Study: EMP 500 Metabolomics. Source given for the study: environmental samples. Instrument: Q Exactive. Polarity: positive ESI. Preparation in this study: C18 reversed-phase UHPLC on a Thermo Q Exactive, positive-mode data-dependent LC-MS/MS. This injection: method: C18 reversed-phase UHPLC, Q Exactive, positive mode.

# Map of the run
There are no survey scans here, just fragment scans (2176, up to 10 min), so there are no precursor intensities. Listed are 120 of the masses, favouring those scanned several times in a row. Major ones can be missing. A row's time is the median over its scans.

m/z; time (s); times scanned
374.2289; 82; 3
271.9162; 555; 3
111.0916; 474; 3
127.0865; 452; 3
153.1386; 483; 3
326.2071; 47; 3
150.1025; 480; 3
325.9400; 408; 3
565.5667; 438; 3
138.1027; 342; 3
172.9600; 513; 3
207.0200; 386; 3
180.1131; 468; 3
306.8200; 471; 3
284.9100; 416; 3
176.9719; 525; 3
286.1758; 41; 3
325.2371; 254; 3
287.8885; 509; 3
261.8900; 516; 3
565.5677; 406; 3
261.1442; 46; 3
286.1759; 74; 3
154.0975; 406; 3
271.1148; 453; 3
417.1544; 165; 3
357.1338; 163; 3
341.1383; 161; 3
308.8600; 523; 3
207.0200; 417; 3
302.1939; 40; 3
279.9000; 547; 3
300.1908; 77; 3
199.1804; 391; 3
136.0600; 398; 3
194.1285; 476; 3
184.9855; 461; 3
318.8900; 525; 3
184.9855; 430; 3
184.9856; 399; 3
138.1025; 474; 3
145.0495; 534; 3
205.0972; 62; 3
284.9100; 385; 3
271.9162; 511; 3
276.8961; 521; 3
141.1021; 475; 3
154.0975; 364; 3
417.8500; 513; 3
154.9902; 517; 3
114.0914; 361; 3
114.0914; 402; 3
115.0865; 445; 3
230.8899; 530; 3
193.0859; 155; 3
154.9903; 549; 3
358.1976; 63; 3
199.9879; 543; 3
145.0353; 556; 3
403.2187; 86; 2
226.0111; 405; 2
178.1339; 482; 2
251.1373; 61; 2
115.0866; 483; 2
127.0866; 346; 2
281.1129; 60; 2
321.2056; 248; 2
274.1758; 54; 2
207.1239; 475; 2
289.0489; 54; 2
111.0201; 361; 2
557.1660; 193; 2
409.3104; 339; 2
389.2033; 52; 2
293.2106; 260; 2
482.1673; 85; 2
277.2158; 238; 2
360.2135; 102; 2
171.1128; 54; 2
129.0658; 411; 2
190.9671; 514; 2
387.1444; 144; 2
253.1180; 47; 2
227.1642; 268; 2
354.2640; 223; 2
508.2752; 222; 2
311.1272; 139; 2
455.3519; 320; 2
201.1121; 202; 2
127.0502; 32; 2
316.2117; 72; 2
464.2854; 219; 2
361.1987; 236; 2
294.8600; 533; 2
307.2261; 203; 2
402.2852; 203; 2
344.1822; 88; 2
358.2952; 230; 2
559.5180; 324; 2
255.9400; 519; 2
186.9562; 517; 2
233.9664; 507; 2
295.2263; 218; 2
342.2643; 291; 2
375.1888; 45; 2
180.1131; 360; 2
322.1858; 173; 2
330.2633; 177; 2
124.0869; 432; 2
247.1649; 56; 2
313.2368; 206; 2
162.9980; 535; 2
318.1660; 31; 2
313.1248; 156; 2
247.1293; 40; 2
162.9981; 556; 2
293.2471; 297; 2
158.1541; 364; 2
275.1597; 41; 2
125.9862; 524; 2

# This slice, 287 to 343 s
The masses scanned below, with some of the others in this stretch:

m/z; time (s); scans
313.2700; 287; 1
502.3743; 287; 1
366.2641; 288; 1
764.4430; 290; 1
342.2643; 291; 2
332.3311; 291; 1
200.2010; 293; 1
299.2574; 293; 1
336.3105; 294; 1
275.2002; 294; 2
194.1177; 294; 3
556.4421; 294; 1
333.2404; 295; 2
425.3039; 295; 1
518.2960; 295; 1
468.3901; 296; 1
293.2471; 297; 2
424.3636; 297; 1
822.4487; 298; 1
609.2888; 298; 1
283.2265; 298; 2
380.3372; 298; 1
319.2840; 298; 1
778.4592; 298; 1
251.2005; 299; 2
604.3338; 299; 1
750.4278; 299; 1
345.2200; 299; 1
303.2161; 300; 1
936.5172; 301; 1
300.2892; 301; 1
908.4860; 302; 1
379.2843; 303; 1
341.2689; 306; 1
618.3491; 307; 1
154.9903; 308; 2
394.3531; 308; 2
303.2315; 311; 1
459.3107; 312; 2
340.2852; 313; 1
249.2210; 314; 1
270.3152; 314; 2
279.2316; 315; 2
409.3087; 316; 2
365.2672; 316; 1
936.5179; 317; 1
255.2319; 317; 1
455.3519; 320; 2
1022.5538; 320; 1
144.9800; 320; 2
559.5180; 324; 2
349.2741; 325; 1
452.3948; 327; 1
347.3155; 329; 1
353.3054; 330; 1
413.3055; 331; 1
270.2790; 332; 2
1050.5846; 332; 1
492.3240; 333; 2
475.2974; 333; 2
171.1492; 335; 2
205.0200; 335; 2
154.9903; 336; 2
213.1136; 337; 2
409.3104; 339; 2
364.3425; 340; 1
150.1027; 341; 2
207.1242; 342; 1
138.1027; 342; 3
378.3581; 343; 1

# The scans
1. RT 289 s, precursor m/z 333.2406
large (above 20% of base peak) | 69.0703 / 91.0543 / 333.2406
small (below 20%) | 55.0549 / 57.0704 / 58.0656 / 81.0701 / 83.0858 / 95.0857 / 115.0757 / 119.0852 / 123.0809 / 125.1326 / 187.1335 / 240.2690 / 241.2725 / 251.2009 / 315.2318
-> Small ions: 91.0543 C7H7+, 83.0858 C6H11+, 69.0703 C5H9+, 58.0656 C3H8N+, 57.0704 C4H9+.

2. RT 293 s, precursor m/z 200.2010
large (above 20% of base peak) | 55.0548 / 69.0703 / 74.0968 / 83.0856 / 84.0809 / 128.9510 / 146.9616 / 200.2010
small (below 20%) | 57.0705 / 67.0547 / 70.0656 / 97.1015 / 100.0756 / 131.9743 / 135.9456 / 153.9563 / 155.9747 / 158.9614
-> Fragments: 84.0809 C5H10N+, 83.0856 C6H11+, 74.0968 C4H12N+, 70.0656 C4H8N+, 69.0703 C5H9+, 55.0548 C4H7+. C12H26NO+; most likely C12H25NO as [M+H]+. No structure assigned.

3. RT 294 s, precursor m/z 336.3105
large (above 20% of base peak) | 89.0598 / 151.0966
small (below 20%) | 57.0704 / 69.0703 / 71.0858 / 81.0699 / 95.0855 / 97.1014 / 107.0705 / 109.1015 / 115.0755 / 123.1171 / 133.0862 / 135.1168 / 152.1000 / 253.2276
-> Assigned product ions: 151.0966 C6H15O4+, 109.1015 C8H13+, 107.0705 C4H11O3+, 95.0855 C7H11+, 81.0699 C6H9+, 57.0704 C4H9+. [M+NH4]+ of C18H38O4; a weak lead is Triethylene Glycol Monododecyl Ether, CCCCCCCCCCCCOCCOCCOCCO or something close to it.

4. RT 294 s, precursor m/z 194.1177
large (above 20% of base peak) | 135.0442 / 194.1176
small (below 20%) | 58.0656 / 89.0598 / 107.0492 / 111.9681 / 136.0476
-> Assigned product ions: 135.0442 C8H7O2+, 58.0656 C3H8N+. C11H16NO2+; most likely C11H16NO2 as [M]+. No structure assigned.
Candidates for C11H16NO2 [M]+, with the chance of each: (4-carboxyphenyl)methyl-trimethylazanium, C[N+](C)(C)Cc1ccc(C(=O)O)cc1: 57%; (3-carboxyphenyl)methyl-trimethylazanium, C[N+](C)(C)Cc1cccc(C(=O)O)c1: 6%; none of these: 37%

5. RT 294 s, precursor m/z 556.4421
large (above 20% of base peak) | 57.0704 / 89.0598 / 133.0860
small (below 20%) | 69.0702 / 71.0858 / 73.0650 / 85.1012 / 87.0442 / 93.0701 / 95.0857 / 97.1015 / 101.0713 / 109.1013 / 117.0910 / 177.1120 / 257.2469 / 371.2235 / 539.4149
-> Likely Octaethylene glycol monododecyl ether, CCCCCCCCCCCCOCCOCCOCCOCCOCCOCCOCCOCCO or a close isomer (C28H58O9, [M+NH4]+). Class: Organooxygen compounds.

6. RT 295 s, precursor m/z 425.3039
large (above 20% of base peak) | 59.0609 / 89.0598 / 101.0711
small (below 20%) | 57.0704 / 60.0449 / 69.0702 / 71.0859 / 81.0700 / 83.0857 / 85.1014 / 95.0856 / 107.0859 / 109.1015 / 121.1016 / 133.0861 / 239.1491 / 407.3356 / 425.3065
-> Best ion formula, uncertain: C28H41O3+. A better scan would help confirm this. Some main peaks are unassigned, so the spectrum may be mixed.

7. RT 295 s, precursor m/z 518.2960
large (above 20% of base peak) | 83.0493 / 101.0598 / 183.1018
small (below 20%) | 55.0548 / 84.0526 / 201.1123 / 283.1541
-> Assigned product ions: 183.1018 C10H15O3+, 101.0598 C5H9O2+, 83.0493 C5H7O+. Best ion formula, uncertain: C25H44NO10+.
Candidates for C25H40O10 [M+NH4]+, with the chance of each: CCC1CC(=O)OC(CC)CC(=O)OC(CC)CC(=O)OC(CC)CC(=O)OC(CC)CC(=O)O1: 14%; none of these: 86%

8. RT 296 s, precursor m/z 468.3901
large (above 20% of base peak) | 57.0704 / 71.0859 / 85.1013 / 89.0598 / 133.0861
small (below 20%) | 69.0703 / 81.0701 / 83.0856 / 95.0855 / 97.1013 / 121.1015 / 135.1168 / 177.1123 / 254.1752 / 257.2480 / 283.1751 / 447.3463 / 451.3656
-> Fragment formulas: 283.1751 C12H27O7+, 85.1013 C6H13+, 71.0859 C5H11+, 57.0704 C4H9+. [M+NH4]+ of C24H50O7; a weak lead is Hexaethylene glycol monododecyl ether, CCCCCCCCCCCCOCCOCCOCCOCCOCCOCCO or something close to it.

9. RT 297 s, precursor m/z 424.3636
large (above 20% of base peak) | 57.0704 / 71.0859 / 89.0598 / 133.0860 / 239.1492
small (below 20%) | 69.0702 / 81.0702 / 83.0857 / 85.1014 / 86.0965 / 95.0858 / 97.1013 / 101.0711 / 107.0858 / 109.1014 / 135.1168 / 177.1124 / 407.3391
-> Assigned ions: 239.1492 C10H23O6+, 71.0859 C5H11+, 57.0704 C4H9+. Likely Laureth-5, CCCCCCCCCCCCOCCOCCOCCOCCOCCO or a close isomer (C22H46O6, [M+NH4]+). Class: Organooxygen compounds.

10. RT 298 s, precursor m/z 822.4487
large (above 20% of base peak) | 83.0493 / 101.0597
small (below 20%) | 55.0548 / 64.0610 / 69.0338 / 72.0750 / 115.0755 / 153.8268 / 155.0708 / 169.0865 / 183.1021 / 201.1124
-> Peaks explained: 101.0597 C5H9O2+, 83.0493 C5H7O+, 69.0338 C4H5O+. Best ion formula, uncertain: C39H68NO17+.

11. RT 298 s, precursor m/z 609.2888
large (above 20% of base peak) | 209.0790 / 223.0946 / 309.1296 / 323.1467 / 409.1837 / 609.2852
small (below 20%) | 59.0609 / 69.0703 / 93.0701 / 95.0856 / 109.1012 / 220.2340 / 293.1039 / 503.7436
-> Small ions: 109.1012 C8H13+, 95.0856 C7H11+, 93.0701 C7H9+, 69.0703 C5H9+, 59.0609 C2H7N2+.

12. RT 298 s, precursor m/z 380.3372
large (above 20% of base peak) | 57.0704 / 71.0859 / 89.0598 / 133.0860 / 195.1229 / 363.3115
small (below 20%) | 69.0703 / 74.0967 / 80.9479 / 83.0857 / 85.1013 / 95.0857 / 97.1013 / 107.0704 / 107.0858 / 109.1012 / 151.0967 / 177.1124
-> Fragments: 363.3115 C20H43O5+, 195.1229 C8H19O5+, 85.1013 C6H13+, 71.0859 C5H11+, 69.0703 C5H9+, 57.0704 C4H9+. Likely 3,6,9,12-Tetraoxatetracosan-1-ol, CCCCCCCCCCCCOCCOCCOCCOCCO or a close isomer (C20H42O5, [M+NH4]+). Class: Organooxygen compounds.

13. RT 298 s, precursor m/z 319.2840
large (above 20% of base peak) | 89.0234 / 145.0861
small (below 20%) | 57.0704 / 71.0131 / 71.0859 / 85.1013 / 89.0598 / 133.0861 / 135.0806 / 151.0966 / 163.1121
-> [M+H]+ of C18H38O4; a weak lead is Triethylene Glycol Monododecyl Ether, CCCCCCCCCCCCOCCOCCOCCO or something close to it.

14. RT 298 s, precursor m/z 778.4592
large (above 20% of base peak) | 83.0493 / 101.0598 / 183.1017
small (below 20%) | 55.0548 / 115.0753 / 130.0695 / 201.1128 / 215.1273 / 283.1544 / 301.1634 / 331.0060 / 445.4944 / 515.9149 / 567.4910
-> Small ions: 101.0598 C5H9O2+, 83.0493 C5H7O+, 55.0548 C4H7+.

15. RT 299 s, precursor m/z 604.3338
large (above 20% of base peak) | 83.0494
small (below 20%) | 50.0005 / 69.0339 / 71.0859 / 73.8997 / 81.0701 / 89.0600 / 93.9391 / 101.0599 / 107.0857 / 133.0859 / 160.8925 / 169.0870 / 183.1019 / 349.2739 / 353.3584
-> Assigned product ions: 101.0599 C5H9O2+, 83.0494 C5H7O+. Best ion formula, uncertain: C29H50NO12+.

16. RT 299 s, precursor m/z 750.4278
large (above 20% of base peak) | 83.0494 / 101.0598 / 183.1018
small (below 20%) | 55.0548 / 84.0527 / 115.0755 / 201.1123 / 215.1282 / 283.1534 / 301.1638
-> C36H64NO15+; most likely C36H60O15 as [M+NH4]+. No structure assigned. Class: Carboxylic acids and derivatives. Another ion of the same compound would help confirm this.

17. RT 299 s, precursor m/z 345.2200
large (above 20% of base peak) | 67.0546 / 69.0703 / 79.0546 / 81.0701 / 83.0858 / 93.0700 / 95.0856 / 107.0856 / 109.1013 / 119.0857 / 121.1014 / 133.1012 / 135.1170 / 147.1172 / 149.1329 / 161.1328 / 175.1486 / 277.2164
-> Tentative formulas, best first: C25H29O+, score 0.23; C20H34KO2+, score 0.11. Small ions: 135.1170 C10H15+, 121.1014 C9H13+, 95.0856 C7H11+, 93.0700 C7H9+, 81.0701 C6H9+.

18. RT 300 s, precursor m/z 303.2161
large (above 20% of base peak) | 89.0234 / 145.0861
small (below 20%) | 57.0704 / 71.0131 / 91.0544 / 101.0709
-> Assigned ions: 145.0861 C7H13O3+, 89.0234 C3H5O3+, 71.0131 C3H3O2+, 57.0704 C4H9+. [M+H]+ of C16H30O5; best candidate, uncertain: dibutyl 2-butoxybutanedioate, CCCCOC(=O)CC(OCCCC)C(=O)OCCCC.
Candidates for C16H30O5 [M+H]+, with the chance of each: dibutyl 2-butoxybutanedioate, CCCCOC(=O)CC(OCCCC)C(=O)OCCCC: 60%; bis(2-methylpropyl) 2-(2-methylpropoxy)butanedioate, CC(C)COC(=O)CC(OCC(C)C)C(=O)OCC(C)C: 9%; none of these: 31%

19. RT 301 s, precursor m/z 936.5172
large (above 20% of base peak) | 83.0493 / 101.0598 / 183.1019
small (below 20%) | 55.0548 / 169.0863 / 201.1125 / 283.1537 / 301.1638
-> Small ions: 101.0598 C5H9O2+, 83.0493 C5H7O+, 55.0548 C4H7+.

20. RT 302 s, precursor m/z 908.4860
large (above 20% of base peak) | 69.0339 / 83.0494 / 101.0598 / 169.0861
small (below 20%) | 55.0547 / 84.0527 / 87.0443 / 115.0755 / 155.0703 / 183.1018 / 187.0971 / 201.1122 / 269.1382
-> Small ions: 115.0755 C6H11O2+, 101.0598 C5H9O2+, 83.0494 C5H7O+, 69.0339 C4H5O+, 55.0547 C4H7+.

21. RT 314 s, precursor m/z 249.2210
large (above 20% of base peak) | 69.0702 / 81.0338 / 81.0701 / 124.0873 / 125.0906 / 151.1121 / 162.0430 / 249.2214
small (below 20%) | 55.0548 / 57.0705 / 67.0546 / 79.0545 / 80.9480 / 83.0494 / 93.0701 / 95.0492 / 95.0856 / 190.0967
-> Best ion formula, uncertain: C17H29O+. Another ion of the same compound would help confirm this.

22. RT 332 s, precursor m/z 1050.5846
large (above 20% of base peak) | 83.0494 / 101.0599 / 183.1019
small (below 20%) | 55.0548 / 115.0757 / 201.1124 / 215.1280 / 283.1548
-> Small ions: 115.0757 C6H11O2+, 101.0599 C5H9O2+, 83.0494 C5H7O+, 55.0548 C4H7+.

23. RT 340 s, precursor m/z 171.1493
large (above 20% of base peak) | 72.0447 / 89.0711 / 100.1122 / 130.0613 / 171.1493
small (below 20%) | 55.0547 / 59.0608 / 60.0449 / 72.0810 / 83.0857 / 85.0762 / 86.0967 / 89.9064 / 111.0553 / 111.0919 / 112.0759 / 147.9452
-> Fragment formulas: 100.1122 C6H14N+, 89.0711 C3H9N2O+, 83.0857 C6H11+, 72.0447 C3H6NO+. C9H19N2O+; most likely C9H18N2O as [M+H]+. No structure assigned.

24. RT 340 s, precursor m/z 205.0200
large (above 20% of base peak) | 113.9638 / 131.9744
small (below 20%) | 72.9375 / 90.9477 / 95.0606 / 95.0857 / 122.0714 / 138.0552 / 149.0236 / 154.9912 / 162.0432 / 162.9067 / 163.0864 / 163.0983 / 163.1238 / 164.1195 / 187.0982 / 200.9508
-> Likely inorganic or metal-containing ion.

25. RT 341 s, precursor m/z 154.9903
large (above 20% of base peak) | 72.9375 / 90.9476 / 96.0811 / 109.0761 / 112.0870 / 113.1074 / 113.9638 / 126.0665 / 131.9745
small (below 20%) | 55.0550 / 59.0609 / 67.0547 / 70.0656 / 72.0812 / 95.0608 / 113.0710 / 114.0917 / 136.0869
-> Reads as iron adduct ion (FeC4H7N2O+).

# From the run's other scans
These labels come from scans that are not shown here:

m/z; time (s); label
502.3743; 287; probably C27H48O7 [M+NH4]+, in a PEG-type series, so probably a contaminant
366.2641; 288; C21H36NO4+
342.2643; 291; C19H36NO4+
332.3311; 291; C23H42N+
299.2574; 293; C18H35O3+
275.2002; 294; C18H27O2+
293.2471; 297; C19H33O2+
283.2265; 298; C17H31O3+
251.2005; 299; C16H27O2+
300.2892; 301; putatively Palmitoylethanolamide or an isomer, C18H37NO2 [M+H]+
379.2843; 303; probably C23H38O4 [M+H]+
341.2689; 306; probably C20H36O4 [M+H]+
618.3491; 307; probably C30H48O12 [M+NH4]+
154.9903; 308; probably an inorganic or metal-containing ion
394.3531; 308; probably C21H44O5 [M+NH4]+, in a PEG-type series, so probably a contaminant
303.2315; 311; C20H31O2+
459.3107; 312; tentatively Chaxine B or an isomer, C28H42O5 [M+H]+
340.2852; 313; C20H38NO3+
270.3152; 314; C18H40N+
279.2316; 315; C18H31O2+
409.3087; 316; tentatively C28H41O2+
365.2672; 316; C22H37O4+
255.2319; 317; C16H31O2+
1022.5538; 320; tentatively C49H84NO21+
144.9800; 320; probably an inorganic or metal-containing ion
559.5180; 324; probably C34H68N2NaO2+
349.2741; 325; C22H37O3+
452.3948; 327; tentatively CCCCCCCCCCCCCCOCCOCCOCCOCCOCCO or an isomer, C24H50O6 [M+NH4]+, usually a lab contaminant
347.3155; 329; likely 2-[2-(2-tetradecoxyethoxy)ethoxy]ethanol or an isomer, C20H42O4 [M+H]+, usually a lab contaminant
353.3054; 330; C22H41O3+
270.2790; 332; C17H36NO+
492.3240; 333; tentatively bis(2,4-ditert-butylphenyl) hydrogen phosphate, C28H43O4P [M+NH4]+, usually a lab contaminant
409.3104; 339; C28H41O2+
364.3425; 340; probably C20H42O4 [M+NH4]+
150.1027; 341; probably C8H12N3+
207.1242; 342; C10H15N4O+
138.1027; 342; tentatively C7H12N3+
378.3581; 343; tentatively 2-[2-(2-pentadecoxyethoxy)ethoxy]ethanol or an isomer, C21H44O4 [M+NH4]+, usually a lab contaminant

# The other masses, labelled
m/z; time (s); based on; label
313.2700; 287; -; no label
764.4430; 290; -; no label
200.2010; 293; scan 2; probably C12H25NO [M+H]+
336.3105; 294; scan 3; tentatively Triethylene Glycol Monododecyl Ether or an isomer, C18H38O4 [M+NH4]+, usually a lab contaminant
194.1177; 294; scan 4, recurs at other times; probably C11H16NO2 [M]+ (perhaps background, or a peak's tail)
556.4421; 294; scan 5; likely Octaethylene glycol monododecyl ether or an isomer, C28H58O9 [M+NH4]+, usually a lab contaminant
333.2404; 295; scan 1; no label
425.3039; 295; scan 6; tentatively C28H41O3+ (the spectrum may be mixed)
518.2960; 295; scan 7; tentatively C25H44NO10+
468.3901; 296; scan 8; tentatively Hexaethylene glycol monododecyl ether or an isomer, C24H50O7 [M+NH4]+, usually a lab contaminant
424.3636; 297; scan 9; likely Laureth-5 or an isomer, C22H46O6 [M+NH4]+, usually a lab contaminant
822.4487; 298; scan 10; tentatively C39H68NO17+
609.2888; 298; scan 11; no label
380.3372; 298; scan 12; likely 3,6,9,12-Tetraoxatetracosan-1-ol or an isomer, C20H42O5 [M+NH4]+, usually a lab contaminant
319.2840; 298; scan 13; tentatively Triethylene Glycol Monododecyl Ether or an isomer, C18H38O4 [M+H]+, usually a lab contaminant
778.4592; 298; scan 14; no label
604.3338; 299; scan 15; tentatively C29H50NO12+
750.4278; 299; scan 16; probably C36H60O15 [M+NH4]+
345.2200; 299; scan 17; no label
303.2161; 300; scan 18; tentatively dibutyl 2-butoxybutanedioate, C16H30O5 [M+H]+, usually a lab contaminant
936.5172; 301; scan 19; no label
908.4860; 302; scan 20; no label
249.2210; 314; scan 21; tentatively C17H29O+
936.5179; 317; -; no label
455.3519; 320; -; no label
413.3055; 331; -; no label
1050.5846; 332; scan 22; no label
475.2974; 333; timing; probably [M+H]+ of the molecule that gives 492.3240 (C28H43O4P), usually a lab contaminant
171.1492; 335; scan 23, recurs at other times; probably C9H18N2O [M+H]+ (perhaps background, or a peak's tail)
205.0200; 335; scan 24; probably an inorganic or metal-containing ion
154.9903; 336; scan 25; probably an iron adduct ion
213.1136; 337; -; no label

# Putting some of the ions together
- At 333 s, 2 masses probably come from one molecule, tentatively bis(2,4-ditert-butylphenyl) hydrogen phosphate (C28H43O4P), usually a lab contaminant: 492.3240 [M+NH4]+ and 475.2974 [M+H]+.